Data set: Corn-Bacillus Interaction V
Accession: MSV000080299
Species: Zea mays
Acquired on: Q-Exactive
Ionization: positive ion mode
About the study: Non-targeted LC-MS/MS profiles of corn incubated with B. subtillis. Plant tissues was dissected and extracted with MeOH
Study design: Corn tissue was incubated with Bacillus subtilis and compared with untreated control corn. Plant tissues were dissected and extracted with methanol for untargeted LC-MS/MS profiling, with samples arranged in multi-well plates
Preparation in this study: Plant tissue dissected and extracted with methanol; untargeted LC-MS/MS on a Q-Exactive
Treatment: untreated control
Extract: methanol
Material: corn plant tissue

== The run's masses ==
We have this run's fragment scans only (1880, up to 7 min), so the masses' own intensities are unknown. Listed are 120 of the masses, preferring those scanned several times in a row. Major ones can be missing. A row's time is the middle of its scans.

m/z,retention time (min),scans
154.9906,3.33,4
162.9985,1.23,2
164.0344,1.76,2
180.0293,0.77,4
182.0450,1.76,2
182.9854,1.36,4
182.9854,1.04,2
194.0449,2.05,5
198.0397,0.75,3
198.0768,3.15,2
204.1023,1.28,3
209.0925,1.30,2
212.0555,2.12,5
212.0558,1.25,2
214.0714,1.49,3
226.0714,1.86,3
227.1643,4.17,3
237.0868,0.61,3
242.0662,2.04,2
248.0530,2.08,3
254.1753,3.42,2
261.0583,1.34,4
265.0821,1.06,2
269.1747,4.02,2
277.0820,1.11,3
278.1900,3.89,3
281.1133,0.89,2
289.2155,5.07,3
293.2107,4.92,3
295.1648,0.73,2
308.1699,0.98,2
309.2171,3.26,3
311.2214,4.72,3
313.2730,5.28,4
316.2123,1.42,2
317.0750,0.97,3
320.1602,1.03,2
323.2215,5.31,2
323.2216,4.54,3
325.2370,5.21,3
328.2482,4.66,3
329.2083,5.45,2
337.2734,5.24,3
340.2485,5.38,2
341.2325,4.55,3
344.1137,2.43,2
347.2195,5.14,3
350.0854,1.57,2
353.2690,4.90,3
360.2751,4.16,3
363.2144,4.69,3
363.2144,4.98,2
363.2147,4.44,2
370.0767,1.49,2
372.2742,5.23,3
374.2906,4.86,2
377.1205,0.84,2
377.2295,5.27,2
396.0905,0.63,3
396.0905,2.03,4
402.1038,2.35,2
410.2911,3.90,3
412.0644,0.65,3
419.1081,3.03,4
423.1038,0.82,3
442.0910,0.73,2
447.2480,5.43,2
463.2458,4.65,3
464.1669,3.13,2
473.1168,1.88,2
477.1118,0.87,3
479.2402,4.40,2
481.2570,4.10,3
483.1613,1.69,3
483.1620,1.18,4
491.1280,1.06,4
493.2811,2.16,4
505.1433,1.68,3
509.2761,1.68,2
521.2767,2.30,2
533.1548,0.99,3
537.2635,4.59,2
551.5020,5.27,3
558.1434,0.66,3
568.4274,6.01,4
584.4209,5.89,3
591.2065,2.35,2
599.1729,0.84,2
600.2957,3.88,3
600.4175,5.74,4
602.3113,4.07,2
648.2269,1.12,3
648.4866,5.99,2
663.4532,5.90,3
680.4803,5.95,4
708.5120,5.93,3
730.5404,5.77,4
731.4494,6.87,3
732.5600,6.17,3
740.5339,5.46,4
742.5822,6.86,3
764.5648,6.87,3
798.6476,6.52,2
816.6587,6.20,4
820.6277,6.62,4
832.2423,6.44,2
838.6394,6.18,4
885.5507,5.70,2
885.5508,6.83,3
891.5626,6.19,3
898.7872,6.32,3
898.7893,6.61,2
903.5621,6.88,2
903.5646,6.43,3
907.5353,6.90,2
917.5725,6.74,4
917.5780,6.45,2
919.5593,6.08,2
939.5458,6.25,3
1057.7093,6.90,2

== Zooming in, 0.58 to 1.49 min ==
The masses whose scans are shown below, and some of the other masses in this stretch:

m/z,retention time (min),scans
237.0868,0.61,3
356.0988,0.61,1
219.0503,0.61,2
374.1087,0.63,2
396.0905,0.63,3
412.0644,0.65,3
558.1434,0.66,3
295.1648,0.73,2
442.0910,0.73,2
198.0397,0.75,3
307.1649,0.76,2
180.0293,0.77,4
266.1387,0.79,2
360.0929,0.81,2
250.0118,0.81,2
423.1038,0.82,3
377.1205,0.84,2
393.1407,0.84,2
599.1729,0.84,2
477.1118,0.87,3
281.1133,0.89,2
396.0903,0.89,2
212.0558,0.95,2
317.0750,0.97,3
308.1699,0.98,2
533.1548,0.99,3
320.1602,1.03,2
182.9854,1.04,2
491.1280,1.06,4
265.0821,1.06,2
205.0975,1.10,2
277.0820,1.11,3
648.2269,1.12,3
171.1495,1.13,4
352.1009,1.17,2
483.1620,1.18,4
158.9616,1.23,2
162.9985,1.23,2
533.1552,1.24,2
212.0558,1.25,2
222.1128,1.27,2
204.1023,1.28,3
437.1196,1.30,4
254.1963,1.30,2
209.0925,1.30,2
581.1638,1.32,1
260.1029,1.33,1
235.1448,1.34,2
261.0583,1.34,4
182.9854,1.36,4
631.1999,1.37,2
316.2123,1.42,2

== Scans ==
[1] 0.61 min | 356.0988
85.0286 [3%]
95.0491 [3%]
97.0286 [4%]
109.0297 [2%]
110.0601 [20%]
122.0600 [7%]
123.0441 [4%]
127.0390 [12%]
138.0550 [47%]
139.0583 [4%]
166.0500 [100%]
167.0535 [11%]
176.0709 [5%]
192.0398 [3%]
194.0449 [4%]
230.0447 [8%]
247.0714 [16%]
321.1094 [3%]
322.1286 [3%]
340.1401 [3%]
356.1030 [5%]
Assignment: [M+H-H2O]+ of C15H19NO10; a weak lead is DIMBOA + O-Hex, COc1ccc2c(c1)OC(OC1OC(CO)C(O)C(O)C1O)C(=O)N2O or something close to it. Estimated probability 0.52.
Structure candidates for C15H19NO10 [M+H-H2O]+, most likely first:
- DIMBOA + O-Hex, COc1ccc2c(c1)OC(OC1OC(CO)C(O)C(O)C1O)C(=O)N2O, p=0.36
- other, p=0.64

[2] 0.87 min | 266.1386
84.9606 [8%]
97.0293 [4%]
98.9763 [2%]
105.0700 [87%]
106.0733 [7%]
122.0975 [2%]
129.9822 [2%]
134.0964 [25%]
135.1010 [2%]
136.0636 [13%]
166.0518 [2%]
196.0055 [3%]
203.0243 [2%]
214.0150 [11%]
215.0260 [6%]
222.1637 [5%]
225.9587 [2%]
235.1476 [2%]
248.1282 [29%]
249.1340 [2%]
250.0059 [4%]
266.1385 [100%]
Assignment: Ion formula C14H20NO4+; adduct and structure open. Estimated probability 0.99.

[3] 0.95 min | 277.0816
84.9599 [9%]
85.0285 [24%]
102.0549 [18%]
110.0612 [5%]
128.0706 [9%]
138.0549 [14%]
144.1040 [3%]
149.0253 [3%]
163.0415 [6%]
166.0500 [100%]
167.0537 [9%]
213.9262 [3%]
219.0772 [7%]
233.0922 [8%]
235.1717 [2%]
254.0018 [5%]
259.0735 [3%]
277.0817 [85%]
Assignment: Fragment formulas: 166.0500 C8H8NO3+, 102.0549 C4H8NO2+, 85.0285 C4H5O2+. Level 4: C13H12N2O5 | [M+H]+.

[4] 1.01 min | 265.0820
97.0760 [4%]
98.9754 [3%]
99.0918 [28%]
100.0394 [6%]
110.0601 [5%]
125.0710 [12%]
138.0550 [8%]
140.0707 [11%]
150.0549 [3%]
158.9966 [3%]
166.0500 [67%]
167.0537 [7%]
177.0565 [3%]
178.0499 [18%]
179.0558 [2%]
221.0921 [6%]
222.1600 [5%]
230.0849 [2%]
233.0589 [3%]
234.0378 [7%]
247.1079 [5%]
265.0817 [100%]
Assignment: Likely formula C12H12N2O5 ([M+H]+, ion C12H13N2O5+). Estimated probability 0.75.

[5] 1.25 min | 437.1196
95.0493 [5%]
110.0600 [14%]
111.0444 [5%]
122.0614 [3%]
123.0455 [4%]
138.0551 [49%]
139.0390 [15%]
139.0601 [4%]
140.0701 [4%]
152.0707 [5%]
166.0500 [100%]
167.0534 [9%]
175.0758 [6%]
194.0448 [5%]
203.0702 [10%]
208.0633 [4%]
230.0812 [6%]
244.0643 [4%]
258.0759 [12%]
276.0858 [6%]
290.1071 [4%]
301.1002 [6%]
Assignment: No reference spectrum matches. Formula candidates: C19H21N2O10+, score 0.46.

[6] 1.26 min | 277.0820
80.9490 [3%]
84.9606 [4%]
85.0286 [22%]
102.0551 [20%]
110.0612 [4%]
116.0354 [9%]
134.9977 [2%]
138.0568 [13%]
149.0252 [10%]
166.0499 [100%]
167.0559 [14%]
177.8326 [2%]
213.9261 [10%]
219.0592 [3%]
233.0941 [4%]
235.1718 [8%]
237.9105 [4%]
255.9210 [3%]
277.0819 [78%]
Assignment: Tentative composition C13H13N2O5+. This ion alone may not settle the call. Estimated probability 0.53.

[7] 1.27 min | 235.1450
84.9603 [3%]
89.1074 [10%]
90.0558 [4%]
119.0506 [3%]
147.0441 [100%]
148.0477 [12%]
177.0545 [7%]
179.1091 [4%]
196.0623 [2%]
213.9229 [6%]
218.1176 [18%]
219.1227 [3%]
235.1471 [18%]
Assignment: Likely Coumaroyl putrescin, NCCCCNC(=O)C=Cc1ccc(O)cc1 (C13H18N2O2, [M+H]+). Estimated probability 0.77. Class: Cinnamic acids and derivatives.
Structure candidates for C13H18N2O2 [M+H]+, most likely first:
- Coumaroyl putrescin, NCCCCNC(=O)C=Cc1ccc(O)cc1, p=0.77
- other, p=0.23

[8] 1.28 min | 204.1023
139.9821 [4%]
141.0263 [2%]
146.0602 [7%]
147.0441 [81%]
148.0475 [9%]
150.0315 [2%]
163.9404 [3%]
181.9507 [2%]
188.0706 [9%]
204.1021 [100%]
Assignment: Assigned product ions: 188.0706 C11H10NO2+, 147.0441 C9H7O2+. Likely formula C12H13NO2 ([M+H]+, ion C12H14NO2+). Estimated probability 0.81.
Structure candidates, most likely first:
- N-cyclopropyl-3-(4-hydroxyphenyl)prop-2-enamide, O=C(C=Cc1ccc(O)cc1)NC1CC1 as [M+H]+, p=0.46
- 3-(4-hydroxyphenyl)-N-prop-2-enylprop-2-enamide, C=CCNC(=O)C=Cc1ccc(O)cc1 as [M+H]+, p=0.04
- 3-(4-hydroxyphenyl)-N-[(2R)-2-hydroxypropyl]prop-2-enamide, CC(O)CNC(=O)C=Cc1ccc(O)cc1 as [M+H-H2O]+, p=0.04
- other, p=0.46

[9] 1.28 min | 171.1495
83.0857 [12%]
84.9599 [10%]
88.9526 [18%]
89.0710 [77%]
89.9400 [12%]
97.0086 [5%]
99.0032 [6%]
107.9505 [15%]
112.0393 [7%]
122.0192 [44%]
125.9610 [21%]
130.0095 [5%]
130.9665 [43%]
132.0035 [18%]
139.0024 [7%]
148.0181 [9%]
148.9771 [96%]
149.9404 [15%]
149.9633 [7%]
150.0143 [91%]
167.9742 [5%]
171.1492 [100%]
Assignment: Tentative composition C9H19N2O+. This scan alone may not settle the call. Some main peaks are unassigned, so the spectrum may be mixed.

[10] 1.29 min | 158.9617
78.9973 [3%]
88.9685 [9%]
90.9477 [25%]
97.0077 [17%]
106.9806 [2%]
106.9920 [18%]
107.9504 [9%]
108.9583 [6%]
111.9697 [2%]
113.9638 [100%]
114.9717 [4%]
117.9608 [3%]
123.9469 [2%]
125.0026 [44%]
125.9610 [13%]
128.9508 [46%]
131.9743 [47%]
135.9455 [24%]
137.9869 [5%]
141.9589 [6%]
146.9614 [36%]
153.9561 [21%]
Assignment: Reads as salt cluster ion. Estimated probability 0.80.

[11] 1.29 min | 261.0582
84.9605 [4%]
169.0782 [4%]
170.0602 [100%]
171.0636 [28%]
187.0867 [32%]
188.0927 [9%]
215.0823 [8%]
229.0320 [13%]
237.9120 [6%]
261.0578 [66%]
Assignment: Tentative composition C8H14NaO8+. Some main peaks are unassigned, so the spectrum may be mixed.

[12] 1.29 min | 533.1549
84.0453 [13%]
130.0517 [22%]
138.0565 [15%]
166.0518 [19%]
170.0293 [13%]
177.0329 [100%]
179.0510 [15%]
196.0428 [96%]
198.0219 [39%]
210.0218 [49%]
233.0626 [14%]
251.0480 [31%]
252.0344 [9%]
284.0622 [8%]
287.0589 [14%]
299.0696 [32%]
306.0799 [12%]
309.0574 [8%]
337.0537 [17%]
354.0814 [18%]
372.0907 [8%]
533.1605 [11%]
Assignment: Likely formula C20H28N4O11S ([M+H]+, ion C20H29N4O11S+). Estimated probability 0.80. Class: Carboxylic acids and derivatives.

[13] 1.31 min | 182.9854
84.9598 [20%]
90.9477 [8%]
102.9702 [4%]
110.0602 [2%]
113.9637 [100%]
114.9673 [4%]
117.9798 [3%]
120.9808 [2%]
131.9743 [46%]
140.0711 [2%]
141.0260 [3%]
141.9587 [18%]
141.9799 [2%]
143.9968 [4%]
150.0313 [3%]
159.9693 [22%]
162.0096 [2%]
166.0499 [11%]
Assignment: Reads as inorganic or metal-containing ion. Estimated probability 0.80.

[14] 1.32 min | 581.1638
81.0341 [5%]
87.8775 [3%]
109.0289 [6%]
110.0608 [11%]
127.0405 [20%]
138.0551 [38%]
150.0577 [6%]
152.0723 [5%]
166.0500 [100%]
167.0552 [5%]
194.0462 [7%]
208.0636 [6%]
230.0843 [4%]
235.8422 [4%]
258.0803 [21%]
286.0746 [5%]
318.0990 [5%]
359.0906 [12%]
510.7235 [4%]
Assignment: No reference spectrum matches. Formula: undetermined. By mass alone: 110.0608 C6H8NO+, 109.0289 C6H5O2+, 81.0341 C5H5O+.

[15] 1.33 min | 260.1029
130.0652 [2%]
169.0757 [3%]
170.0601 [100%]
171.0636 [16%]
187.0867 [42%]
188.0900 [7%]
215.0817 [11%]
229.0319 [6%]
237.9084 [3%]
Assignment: Likely formula C13H13N3O3 ([M+H]+, ion C13H14N3O3+). Estimated probability 0.86.

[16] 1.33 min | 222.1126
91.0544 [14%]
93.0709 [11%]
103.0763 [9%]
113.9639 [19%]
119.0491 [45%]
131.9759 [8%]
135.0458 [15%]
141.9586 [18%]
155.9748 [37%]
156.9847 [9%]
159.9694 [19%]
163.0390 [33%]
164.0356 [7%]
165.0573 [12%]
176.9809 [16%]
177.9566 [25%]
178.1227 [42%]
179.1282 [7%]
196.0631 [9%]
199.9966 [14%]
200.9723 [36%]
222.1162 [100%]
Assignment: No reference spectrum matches. Formula: undetermined. Neutral losses: CO2 to 178.1227, C3H9N to 163.0390, C5H7NO3 to 93.0709. By mass alone: 103.0763 C5H11O2+, 93.0709 C7H9+, 91.0544 C7H7+.

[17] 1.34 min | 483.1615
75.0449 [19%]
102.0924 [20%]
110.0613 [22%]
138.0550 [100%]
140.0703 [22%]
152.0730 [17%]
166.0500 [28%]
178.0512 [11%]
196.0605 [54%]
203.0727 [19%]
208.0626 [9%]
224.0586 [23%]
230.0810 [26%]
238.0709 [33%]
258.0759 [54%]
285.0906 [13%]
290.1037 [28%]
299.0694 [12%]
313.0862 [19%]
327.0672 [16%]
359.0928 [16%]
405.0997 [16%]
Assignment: Tentative composition C21H27N2O11+. Estimated probability 0.62.

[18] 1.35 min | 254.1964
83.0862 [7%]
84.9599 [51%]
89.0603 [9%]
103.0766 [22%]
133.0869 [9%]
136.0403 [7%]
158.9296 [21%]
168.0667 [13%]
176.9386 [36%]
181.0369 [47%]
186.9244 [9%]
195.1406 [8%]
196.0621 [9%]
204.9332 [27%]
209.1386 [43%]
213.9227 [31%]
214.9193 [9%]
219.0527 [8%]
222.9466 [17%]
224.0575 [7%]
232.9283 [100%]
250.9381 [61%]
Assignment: Tentative composition C11H28NO5+. This scan alone may not settle the call. Some main peaks are unassigned, so the spectrum may be mixed.

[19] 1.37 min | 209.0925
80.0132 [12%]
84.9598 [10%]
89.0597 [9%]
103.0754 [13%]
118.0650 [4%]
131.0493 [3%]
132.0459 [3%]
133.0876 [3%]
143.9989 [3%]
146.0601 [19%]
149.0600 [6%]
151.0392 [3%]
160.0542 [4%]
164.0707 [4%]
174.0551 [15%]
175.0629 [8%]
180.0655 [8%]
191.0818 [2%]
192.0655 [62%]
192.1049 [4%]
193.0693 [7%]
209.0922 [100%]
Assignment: Fragments: 192.0655 C10H10NO3+, 180.0655 C9H10NO3+, 174.0551 C10H8NO2+, 146.0601 C9H8NO+, 89.0597 C4H9O2+, 80.0132 C4H2NO+. Likely formula C10H12N2O3 ([M+H]+, ion C10H13N2O3+). Estimated probability 0.91.

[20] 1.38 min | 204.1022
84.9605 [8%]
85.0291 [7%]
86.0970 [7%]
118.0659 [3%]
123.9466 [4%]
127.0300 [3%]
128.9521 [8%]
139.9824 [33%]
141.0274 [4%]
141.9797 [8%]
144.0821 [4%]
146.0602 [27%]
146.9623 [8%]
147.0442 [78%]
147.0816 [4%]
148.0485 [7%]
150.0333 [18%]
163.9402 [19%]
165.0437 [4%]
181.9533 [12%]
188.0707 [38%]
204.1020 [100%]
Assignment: Tentative composition C12H14NO2+. Estimated probability 0.78.
Structure candidates, most likely first:
- N-cyclopropyl-3-(4-hydroxyphenyl)prop-2-enamide, O=C(C=Cc1ccc(O)cc1)NC1CC1 as [M+H]+, p=0.26
- CC(CO)NC(=O)C=Cc1ccc(O)cc1 as [M+H-H2O]+, p=0.10
- 3-(4-hydroxyphenyl)-N-[(2R)-2-hydroxypropyl]prop-2-enamide, CC(O)CNC(=O)C=Cc1ccc(O)cc1 as [M+H-H2O]+, p=0.08
- other, p=0.56

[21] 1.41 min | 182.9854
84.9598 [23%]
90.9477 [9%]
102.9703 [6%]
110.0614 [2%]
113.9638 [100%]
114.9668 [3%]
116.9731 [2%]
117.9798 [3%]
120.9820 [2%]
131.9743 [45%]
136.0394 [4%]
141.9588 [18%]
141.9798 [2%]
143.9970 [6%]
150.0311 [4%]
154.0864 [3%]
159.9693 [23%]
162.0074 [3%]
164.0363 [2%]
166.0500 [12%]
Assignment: Reads as inorganic or metal-containing ion. Estimated probability 0.80.

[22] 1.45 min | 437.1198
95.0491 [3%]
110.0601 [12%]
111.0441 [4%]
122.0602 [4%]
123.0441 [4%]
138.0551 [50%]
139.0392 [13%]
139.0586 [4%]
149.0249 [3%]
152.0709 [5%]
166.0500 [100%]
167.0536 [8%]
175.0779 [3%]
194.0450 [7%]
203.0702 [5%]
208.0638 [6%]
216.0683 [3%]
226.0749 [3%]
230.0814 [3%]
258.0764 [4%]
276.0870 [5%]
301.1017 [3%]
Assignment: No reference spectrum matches. Formula candidates: C20H25N2O5S2+, score 0.15. By mass alone: 152.0709 C8H10NO2+.

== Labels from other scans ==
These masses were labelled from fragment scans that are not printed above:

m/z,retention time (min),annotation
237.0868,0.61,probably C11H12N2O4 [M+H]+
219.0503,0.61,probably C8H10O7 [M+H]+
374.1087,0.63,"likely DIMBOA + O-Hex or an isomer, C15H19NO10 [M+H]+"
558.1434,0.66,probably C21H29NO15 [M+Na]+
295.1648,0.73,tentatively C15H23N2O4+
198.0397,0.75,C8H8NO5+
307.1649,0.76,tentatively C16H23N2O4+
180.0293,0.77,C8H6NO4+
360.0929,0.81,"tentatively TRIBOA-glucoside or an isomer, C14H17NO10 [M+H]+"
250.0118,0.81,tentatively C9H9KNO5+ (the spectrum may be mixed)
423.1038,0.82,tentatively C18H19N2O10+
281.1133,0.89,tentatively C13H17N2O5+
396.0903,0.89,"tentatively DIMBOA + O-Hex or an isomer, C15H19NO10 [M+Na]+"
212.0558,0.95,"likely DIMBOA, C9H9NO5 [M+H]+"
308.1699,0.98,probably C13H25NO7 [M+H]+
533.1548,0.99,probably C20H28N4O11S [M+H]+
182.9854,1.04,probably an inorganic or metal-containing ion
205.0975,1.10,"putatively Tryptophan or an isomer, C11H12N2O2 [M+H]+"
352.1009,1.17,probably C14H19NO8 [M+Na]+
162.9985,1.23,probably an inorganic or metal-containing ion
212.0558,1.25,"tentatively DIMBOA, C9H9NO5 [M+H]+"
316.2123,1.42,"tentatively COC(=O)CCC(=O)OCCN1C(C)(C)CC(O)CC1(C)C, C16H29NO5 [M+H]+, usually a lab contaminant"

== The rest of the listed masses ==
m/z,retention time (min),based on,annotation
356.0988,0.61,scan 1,"tentatively DIMBOA + O-Hex or an isomer, C15H19NO10 [M+H-H2O]+"
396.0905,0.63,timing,probably [M+Na]+ of the molecule that gives 374.1087 (likely DIMBOA + O-Hex or an isomer)
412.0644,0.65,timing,probably [M+K]+ of the molecule that gives 374.1087 (likely DIMBOA + O-Hex or an isomer)
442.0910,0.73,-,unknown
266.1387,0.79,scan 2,C14H20NO4+
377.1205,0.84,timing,probably [M+NH4]+ of the molecule that gives 360.0929 (tentatively TRIBOA-glucoside or an isomer)
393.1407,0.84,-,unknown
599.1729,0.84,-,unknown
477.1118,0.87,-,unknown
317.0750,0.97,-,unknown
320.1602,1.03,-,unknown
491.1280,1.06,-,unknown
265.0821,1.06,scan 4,probably C12H12N2O5 [M+H]+
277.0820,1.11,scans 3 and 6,probably C13H12N2O5 [M+H]+
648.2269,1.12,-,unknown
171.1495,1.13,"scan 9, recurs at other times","tentatively C9H19N2O+ (the spectrum may be mixed) (perhaps background, or a peak's tail)"
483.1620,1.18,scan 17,tentatively C21H27N2O11+
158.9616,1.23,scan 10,probably a salt cluster ion
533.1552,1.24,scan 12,probably C20H28N4O11S [M+H]+
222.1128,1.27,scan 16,unknown
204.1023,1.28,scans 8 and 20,probably C12H13NO2 [M+H]+
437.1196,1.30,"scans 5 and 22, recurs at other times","unknown (perhaps background, or a peak's tail)"
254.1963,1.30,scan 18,tentatively C11H28NO5+ (the spectrum may be mixed)
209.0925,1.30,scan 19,probably C10H12N2O3 [M+H]+
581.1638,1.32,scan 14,unknown
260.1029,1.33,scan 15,probably C13H13N3O3 [M+H]+
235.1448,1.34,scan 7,"likely Coumaroyl putrescin, C13H18N2O2 [M+H]+"
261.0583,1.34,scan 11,tentatively C8H14NaO8+ (the spectrum may be mixed)
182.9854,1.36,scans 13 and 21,probably an inorganic or metal-containing ion
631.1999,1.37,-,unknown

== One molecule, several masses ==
- At 0.63 min, 3 masses probably come from one molecule, likely DIMBOA + O-Hex or an isomer (C15H19NO10): 374.1087 [M+H]+, 396.0905 [M+Na]+ and 412.0644 [M+K]+.
- At 0.81 min, 2 masses probably come from one molecule, tentatively TRIBOA-glucoside or an isomer (C14H17NO10): 360.0929 [M+H]+ and 377.1205 [M+NH4]+.